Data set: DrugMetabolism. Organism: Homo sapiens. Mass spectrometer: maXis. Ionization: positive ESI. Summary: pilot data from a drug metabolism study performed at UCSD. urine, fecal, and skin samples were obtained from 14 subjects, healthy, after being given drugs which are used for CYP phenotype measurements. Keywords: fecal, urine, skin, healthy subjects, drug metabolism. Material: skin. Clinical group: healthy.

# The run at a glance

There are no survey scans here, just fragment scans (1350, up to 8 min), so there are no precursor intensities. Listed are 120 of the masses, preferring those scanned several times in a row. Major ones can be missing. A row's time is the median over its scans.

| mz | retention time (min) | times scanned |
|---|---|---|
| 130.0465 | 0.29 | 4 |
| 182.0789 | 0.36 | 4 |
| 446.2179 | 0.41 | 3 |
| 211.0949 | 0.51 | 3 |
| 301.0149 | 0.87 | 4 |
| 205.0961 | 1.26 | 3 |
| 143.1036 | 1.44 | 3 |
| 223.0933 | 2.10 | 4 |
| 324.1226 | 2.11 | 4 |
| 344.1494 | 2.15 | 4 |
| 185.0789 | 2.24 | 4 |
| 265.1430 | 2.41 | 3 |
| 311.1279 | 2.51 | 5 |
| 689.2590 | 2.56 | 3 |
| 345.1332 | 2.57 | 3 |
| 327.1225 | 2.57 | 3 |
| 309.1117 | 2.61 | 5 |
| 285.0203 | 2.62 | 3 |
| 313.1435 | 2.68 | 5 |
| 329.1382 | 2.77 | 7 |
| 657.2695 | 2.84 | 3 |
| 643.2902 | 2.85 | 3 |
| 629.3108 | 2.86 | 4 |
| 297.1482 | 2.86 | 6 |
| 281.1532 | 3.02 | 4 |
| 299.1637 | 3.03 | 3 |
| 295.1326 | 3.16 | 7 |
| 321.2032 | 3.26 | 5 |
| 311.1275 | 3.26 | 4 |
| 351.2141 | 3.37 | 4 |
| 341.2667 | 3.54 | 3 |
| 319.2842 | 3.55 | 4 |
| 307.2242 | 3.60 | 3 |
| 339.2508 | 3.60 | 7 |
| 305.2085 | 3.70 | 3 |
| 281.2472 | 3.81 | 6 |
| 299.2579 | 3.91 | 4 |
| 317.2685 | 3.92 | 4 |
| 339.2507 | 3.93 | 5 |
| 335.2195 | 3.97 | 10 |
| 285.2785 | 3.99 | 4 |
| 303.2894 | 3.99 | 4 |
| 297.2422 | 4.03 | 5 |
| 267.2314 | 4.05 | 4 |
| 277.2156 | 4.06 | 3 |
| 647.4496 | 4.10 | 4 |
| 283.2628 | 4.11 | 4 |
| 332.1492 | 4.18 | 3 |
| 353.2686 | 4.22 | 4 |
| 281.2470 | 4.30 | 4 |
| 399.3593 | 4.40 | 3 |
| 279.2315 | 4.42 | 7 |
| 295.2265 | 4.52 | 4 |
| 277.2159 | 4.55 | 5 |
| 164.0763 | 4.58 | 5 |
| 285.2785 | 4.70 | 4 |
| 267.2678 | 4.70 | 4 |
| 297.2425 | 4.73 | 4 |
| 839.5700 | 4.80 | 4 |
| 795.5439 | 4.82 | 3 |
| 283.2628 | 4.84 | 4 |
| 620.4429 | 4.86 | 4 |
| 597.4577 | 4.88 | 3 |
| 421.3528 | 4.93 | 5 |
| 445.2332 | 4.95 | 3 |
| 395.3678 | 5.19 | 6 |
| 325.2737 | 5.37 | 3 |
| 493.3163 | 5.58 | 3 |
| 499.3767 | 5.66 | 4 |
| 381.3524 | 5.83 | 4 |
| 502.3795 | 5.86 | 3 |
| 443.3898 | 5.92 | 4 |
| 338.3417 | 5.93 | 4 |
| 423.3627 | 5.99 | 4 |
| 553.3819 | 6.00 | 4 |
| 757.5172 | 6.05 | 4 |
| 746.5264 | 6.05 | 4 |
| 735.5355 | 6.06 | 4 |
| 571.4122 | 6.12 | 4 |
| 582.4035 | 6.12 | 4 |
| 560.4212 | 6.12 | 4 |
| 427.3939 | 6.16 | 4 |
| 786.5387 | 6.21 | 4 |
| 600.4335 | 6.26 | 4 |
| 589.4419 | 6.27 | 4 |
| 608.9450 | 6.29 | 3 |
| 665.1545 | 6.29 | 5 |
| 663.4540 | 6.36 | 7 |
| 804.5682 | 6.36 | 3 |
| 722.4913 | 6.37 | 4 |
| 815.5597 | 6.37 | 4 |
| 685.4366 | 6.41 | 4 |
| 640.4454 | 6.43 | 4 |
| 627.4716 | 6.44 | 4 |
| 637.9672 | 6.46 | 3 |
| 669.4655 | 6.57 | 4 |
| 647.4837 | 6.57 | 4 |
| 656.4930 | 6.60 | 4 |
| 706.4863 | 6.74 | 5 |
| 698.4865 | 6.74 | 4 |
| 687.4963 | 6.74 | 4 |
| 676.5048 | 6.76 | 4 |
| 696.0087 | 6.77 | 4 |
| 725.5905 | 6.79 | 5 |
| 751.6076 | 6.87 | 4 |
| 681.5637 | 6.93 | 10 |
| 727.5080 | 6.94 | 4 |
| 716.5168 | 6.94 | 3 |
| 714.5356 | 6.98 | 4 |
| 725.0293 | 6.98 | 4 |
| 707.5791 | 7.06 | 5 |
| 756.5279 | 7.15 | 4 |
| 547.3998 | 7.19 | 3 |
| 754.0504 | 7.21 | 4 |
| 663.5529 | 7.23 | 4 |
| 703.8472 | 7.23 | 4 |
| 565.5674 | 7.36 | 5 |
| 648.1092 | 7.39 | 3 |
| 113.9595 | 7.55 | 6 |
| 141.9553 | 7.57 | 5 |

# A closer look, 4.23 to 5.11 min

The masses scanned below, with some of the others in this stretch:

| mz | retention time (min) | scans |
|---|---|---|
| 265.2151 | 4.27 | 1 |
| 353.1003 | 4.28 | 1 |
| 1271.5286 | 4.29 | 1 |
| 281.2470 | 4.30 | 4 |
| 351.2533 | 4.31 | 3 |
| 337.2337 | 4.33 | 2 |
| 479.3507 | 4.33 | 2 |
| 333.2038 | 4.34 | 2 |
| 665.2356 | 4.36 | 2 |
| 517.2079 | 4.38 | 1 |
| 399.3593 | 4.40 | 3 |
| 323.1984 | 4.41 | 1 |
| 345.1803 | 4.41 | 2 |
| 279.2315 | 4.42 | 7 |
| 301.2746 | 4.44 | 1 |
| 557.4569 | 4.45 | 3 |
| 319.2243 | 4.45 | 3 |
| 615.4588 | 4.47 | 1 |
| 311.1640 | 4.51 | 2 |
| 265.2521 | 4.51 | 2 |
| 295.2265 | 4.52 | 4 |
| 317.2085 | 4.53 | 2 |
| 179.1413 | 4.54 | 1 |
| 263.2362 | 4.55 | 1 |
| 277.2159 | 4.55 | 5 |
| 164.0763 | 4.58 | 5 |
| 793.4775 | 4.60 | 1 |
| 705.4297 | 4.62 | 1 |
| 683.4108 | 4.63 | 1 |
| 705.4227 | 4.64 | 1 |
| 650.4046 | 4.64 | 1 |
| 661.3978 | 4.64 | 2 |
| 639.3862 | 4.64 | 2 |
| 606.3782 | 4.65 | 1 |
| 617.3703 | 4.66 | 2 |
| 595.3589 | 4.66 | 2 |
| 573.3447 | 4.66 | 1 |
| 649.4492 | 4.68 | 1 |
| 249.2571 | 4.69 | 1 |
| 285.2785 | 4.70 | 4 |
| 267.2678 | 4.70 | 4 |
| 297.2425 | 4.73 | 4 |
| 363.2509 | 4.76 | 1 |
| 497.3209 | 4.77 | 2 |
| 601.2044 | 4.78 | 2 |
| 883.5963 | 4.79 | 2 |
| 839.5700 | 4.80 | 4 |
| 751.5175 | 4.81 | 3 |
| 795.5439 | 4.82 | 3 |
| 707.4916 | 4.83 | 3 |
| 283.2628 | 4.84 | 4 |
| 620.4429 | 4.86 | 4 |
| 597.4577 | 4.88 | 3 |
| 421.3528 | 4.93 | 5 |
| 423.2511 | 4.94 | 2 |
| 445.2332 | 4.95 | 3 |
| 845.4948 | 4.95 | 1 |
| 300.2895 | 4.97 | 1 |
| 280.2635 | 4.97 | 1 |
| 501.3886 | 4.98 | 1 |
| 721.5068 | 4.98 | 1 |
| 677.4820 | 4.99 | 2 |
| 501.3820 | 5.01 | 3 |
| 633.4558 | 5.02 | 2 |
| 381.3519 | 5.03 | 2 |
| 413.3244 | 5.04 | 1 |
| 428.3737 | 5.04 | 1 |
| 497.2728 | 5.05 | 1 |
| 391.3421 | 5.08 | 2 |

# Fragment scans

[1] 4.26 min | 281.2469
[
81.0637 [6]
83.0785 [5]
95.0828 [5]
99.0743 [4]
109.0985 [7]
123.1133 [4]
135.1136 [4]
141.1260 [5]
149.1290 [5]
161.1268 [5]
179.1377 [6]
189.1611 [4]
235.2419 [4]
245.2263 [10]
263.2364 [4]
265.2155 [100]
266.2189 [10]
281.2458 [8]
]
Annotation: The ion is C18H33O2+.
Assigned peaks:
  m/z 281.2458 precursor
  m/z 265.2155 C17H29O2+ (loss of CH4)
  m/z 263.2364 C18H31O+ (loss of H2O)
  m/z 245.2263 C18H29+ (loss of 2 H2O)
  m/z 141.1260 C9H17O+

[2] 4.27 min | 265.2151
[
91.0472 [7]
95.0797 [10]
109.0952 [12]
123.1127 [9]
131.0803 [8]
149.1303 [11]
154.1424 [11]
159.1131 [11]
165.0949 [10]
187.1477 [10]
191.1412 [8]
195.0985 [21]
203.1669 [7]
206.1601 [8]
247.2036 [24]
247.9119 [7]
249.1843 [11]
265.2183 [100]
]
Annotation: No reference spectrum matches. No confident formula. Losses from the precursor: H2O to 247.2036.

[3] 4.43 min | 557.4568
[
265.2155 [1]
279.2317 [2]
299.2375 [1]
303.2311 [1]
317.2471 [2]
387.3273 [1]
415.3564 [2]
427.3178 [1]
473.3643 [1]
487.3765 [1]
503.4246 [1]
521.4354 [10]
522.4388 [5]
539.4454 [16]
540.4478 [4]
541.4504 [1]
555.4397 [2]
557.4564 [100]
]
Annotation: The ion is C36H61O4+.
Assigned peaks:
  m/z 557.4564 precursor
  m/z 539.4454 C36H59O3+ (loss of H2O)
  m/z 521.4354 C36H57O2+ (loss of 2 H2O)
  m/z 503.4246 C36H55O+ (loss of 3 H2O)
  m/z 487.3765 C31H51O4+ (loss of C5H10)
  m/z 473.3643 C30H49O4+ (loss of C6H12)
  m/z 427.3178 C28H43O3+
  m/z 415.3564 C28H47O2+
  m/z 387.3273 C26H43O2+
  m/z 317.2471 C21H33O2+
  m/z 303.2311 C20H31O2+
  m/z 299.2375 C21H31O+
  m/z 279.2317 C18H31O2+
  m/z 265.2155 C17H29O2+

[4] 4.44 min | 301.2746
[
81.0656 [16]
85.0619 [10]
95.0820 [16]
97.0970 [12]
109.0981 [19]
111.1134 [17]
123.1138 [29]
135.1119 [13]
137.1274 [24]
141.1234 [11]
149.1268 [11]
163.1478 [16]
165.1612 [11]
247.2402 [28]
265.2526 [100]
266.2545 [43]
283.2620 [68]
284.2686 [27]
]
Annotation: Ion C18H37O3+, likely [M+H]+ of C18H36O3; structure open.
Assigned peaks:
  m/z 283.2620 C18H35O2+ (loss of H2O)
  m/z 265.2526 C18H33O+ (loss of 2 H2O)
  m/z 247.2402 C18H31+ (loss of 3 H2O)
  m/z 163.1478 C12H19+
Candidates for C18H36O3 [M+H]+, with the chance of each:
  CC(C)(CO)CCCC1CCC(CCCC(C)(C)CO)O1, p=0.07
  7-hydroxyoctadecanoic acid, CCCCCCCCCCCC(O)CCCCCC(=O)O, p=0.06
  10(S)-Hydroxyoctadecanoic acid, CCCCCCCCC(O)CCCCCCCCC(=O)O, p=0.04
  none of these, p=0.83

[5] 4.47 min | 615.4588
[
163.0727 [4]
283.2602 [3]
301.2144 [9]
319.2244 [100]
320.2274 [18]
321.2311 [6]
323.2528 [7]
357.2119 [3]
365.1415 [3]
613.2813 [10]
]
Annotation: The ion is C36H64NaO6+.
Assigned peaks:
  m/z 323.2528 C18H36NaO3+
  m/z 163.0727 C8H12NaO2+

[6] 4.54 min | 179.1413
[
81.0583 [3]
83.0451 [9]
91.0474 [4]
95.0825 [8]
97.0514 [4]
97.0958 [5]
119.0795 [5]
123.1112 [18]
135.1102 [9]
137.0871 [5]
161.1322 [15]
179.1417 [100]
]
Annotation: Best ion formula, uncertain: C12H19O+. Possibly formed in the source.

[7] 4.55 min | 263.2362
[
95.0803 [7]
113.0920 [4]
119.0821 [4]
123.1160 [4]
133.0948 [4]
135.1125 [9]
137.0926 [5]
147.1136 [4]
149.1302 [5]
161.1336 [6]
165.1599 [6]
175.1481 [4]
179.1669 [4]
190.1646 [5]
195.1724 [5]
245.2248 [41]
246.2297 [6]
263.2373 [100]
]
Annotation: The ion is C18H31O+.
Assigned peaks:
  m/z 263.2373 precursor
  m/z 245.2248 C18H29+ (loss of H2O)
  m/z 195.1724 C13H23O+ (loss of C5H8)
  m/z 175.1481 C13H19+ (loss of C5H12O)
  m/z 149.1302 C11H17+
  m/z 123.1160 C9H15+

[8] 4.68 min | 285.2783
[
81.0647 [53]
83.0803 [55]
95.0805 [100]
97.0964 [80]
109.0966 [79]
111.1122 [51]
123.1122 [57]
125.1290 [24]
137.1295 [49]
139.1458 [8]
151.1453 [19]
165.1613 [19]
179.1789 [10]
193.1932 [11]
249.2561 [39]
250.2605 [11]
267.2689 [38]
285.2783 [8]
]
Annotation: Best ion formula, uncertain: C18H37O2+. Much of the strong signal is not assigned to this ion.

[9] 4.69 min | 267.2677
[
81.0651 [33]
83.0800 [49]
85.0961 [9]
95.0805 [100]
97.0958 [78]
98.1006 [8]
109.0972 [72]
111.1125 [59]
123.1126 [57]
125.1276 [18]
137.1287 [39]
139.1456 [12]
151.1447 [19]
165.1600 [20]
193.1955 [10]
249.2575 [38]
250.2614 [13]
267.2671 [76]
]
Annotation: The ion is C18H35O+. This scan alone may not settle the call. Much of the strong signal is not assigned to this ion.

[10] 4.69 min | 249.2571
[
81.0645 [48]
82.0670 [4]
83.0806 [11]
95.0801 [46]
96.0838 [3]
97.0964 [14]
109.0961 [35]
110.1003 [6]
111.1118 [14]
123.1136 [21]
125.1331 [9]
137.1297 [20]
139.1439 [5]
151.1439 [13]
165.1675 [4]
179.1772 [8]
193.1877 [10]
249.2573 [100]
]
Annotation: The ion is C18H33+. Much of the strong signal is not assigned to this ion.

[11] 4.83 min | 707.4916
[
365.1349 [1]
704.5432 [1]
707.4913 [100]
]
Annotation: The ion is C35H72NaO12+. This ion alone may not settle the call.

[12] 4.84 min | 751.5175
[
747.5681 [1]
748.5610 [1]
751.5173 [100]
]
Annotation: The ion is C37H76NaO13+. This ion alone may not settle the call.

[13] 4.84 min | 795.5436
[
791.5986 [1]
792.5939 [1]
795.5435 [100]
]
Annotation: Best ion formula, uncertain: C39H80NaO14+. This ion alone may not settle the call.

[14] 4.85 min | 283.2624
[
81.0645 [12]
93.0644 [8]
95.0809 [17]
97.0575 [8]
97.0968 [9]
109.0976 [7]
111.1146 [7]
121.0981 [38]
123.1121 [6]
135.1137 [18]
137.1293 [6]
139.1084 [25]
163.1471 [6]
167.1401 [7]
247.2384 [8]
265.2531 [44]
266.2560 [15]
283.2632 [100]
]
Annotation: The ion is C18H35O2+.

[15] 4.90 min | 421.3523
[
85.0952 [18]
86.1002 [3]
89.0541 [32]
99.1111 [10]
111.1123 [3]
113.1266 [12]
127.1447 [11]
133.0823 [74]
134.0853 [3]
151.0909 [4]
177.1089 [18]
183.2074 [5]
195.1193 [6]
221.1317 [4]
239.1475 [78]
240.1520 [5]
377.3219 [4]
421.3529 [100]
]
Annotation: The ion is C23H49O6+. This scan alone may not settle the call.

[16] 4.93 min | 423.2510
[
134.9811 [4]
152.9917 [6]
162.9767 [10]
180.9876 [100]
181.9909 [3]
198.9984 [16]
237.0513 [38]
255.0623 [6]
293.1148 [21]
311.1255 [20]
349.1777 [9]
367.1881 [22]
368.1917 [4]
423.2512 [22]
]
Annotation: Likely dibutyl 2-dibutoxyphosphorylbutanedioate, CCCCOC(=O)CC(C(=O)OCCCC)P(=O)(OCCCC)OCCCC (C20H39O7P, [M+H]+).
Assigned peaks:
  m/z 423.2512 precursor
  m/z 367.1881 C16H32O7P+ (loss of C4H8)
  m/z 349.1777 C16H30O6P+ (loss of C4H10O)
  m/z 311.1255 C12H24O7P+
  m/z 293.1148 C12H22O6P+
  m/z 255.0623 C8H16O7P+
  m/z 237.0513 C8H14O6P+
  m/z 198.9984 C4H8O7P+
  m/z 180.9876 C4H6O6P+
  m/z 162.9767 C4H4O5P+
Candidates for C20H39O7P [M+H]+, with the chance of each:
  dibutyl 2-dibutoxyphosphorylbutanedioate, CCCCOC(=O)CC(C(=O)OCCCC)P(=O)(OCCCC)OCCCC, p=0.76
  none of these, p=0.24

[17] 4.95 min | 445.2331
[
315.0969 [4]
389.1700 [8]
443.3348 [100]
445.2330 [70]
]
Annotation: Comes out with scan 16, and together they fit one molecule, C20H39O7P, as [M+H]+ there and [M+Na]+ here. The ion is then C20H39NaO7P+.

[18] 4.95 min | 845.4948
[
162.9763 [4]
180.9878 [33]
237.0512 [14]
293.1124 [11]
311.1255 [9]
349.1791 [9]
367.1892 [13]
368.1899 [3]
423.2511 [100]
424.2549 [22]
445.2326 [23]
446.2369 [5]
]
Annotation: Comes out with scan 16, and the two masses fit one molecule, C20H39O7P, as [M+H]+ there and [2M+H]+ here. That would make the ion C40H79O14P2+.
Assigned peaks:
  m/z 293.1124 C12H22O6P+
  m/z 180.9878 C4H6O6P+

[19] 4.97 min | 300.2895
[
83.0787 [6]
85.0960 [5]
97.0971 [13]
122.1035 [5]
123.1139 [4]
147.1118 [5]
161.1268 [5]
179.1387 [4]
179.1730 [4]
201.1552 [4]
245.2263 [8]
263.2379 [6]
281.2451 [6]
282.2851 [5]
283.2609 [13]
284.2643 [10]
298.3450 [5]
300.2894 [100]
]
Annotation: Best ion formula, uncertain: C18H38NO2+.

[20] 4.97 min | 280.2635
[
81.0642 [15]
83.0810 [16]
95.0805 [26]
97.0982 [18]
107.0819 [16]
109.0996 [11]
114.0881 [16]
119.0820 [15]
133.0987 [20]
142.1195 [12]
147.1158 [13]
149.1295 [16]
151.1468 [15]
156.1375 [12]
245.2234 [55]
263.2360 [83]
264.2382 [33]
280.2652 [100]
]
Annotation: A weak lead: FA 18:2 amide, C18H33NO, [M+H]+.

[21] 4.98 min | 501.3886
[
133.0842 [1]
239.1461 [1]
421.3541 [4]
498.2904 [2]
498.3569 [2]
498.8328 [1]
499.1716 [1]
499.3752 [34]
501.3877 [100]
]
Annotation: Best ion formula, uncertain: C32H53O4+. This scan alone may not settle the call.

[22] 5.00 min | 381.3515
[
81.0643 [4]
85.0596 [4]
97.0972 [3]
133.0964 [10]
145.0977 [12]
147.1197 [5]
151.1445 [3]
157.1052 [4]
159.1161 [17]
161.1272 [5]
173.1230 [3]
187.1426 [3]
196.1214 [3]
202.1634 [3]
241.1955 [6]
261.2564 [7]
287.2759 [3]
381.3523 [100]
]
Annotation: Best ion formula, uncertain: C28H45+.

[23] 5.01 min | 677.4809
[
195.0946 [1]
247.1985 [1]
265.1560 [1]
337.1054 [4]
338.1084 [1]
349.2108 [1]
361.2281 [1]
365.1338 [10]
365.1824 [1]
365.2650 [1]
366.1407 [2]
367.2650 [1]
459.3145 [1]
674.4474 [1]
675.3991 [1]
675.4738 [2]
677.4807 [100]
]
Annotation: Best ion formula, uncertain: C34H70NaO11+. This ion alone may not settle the call.

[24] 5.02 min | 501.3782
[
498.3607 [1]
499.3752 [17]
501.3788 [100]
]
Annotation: Best ion formula, uncertain: C26H54NaO7+. This ion alone may not settle the call.

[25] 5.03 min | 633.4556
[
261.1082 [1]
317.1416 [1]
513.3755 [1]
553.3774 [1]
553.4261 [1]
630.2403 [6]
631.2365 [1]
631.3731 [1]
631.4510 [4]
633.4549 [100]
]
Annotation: Best ion formula, uncertain: C32H66NaO10+. This ion alone may not settle the call.

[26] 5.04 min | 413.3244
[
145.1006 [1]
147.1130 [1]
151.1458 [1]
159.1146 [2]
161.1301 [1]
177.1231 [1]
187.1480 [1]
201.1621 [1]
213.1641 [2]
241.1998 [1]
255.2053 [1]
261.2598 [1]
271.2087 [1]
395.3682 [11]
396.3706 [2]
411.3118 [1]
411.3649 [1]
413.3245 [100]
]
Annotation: The ion is C22H46NaO5+. This ion alone may not settle the call.

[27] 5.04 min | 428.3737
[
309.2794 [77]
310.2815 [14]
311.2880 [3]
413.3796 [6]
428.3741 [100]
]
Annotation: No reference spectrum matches. Ranked ion formulas (unconfirmed): C25H50NO4+, score 0.24.

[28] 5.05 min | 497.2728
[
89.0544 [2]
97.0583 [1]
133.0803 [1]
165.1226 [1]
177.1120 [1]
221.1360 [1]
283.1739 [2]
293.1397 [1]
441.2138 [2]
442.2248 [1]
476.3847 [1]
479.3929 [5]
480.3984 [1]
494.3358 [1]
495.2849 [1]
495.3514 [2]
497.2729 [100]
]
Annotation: The ion is C24H42NaO9+. This ion alone may not settle the call.

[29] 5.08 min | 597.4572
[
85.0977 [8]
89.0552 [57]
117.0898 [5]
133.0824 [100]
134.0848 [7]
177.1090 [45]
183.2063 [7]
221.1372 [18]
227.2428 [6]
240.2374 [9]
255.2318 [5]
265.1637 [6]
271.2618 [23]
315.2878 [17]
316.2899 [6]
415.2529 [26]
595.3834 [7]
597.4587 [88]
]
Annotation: Best ion formula, uncertain: C31H65O10+. This scan alone may not settle the call. Much of the strong signal is not assigned to this ion.

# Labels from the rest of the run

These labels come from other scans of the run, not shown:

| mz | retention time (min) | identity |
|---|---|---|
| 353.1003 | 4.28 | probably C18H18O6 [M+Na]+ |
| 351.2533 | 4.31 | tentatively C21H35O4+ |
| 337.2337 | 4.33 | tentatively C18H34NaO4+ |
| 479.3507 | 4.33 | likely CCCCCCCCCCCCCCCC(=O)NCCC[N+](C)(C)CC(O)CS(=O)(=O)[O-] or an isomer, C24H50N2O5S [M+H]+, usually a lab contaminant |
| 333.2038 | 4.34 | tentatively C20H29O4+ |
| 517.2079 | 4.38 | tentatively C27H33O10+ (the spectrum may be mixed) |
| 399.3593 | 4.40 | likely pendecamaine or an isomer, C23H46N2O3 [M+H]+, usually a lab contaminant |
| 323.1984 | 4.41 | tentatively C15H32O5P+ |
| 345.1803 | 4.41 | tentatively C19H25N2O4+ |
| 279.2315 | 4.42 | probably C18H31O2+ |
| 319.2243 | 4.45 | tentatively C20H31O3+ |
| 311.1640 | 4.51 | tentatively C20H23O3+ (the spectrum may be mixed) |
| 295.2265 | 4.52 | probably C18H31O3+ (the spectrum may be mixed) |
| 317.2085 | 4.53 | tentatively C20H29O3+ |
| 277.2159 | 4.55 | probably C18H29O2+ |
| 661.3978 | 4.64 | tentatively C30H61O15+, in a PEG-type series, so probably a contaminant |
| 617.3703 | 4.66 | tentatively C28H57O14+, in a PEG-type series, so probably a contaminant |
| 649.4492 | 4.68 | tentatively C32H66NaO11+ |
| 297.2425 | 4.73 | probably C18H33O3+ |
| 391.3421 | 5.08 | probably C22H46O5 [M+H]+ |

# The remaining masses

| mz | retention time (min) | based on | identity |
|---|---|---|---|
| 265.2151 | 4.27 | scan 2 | unknown |
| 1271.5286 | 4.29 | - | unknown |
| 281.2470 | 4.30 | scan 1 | C18H33O2+ |
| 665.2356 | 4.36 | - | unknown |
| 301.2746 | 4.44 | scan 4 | probably C18H36O3 [M+H]+ |
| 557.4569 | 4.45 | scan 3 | C36H61O4+ |
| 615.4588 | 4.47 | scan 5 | C36H64NaO6+ |
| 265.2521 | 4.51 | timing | probably [M+H-2H2O]+ of the molecule that gives 301.2746 (C18H36O3) |
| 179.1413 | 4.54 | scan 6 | tentatively C12H19O+ |
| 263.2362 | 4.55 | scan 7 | C18H31O+ |
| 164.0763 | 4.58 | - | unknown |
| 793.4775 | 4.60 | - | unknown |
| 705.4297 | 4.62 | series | probably a PEG-type polymer or detergent, in a series with steps of C2H4O |
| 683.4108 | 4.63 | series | probably a PEG-type polymer or detergent, in a series with steps of C2H4O |
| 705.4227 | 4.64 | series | probably a PEG-type polymer or detergent, in a series with steps of C2H4O |
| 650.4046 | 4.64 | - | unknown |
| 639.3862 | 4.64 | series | probably a PEG-type polymer or detergent, in a series with steps of C2H4O |
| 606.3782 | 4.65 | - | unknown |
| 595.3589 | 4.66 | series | probably a PEG-type polymer or detergent, in a series with steps of C2H4O |
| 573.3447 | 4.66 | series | probably a PEG-type polymer or detergent, in a series with steps of C2H4O |
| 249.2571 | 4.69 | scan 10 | probably C18H33+ (the spectrum may be mixed) |
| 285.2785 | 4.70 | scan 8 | tentatively C18H37O2+ (the spectrum may be mixed) |
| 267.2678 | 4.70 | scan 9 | probably C18H35O+ (the spectrum may be mixed) |
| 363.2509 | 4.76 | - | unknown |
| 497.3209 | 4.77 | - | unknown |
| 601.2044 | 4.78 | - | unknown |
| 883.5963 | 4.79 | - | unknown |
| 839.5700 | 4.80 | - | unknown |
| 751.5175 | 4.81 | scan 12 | probably C37H76NaO13+ |
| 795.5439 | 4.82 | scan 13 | tentatively C39H80NaO14+ |
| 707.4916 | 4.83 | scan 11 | probably C35H72NaO12+ |
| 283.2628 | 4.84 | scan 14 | probably C18H35O2+ |
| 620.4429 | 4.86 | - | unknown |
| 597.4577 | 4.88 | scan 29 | tentatively C31H65O10+ (the spectrum may be mixed) |
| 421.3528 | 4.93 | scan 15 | probably C23H49O6+ |
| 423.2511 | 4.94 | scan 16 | likely dibutyl 2-dibutoxyphosphorylbutanedioate, C20H39O7P [M+H]+, usually a lab contaminant |
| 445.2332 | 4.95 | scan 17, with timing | probably [M+Na]+ of the molecule that gives 423.2511 (likely dibutyl 2-dibutoxyphosphorylbutanedioate), usually a lab contaminant |
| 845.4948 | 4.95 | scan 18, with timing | probably [2M+H]+ of the molecule that gives 423.2511 (likely dibutyl 2-dibutoxyphosphorylbutanedioate), usually a lab contaminant |
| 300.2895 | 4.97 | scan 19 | tentatively C18H38NO2+ |
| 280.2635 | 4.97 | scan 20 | tentatively FA 18:2 amide, C18H33NO [M+H]+ |
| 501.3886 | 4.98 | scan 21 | tentatively C32H53O4+ |
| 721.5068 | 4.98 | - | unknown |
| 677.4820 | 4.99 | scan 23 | tentatively C34H70NaO11+ |
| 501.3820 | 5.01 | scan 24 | tentatively C26H54NaO7+ |
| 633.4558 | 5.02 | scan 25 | tentatively C32H66NaO10+ |
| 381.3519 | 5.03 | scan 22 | tentatively C28H45+ |
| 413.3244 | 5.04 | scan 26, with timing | probably [M+Na]+ of the molecule that gives 391.3421 (C22H46O5) |
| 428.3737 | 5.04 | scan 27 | unknown |
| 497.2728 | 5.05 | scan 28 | probably C24H42NaO9+ |

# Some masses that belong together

- At 4.44 min, 2 masses probably come from one molecule, C18H36O3: 301.2746 [M+H]+ and 265.2521 [M+H-2H2O]+.
- At 4.94 min, 3 masses probably come from one molecule, likely dibutyl 2-dibutoxyphosphorylbutanedioate (C20H39O7P), usually a lab contaminant: 423.2511 [M+H]+, 445.2332 [M+Na]+ and 845.4948 [2M+H]+.
- At 5.08 min, 2 masses probably come from one molecule, C22H46O5: 391.3421 [M+H]+ and 413.3244 [M+Na]+.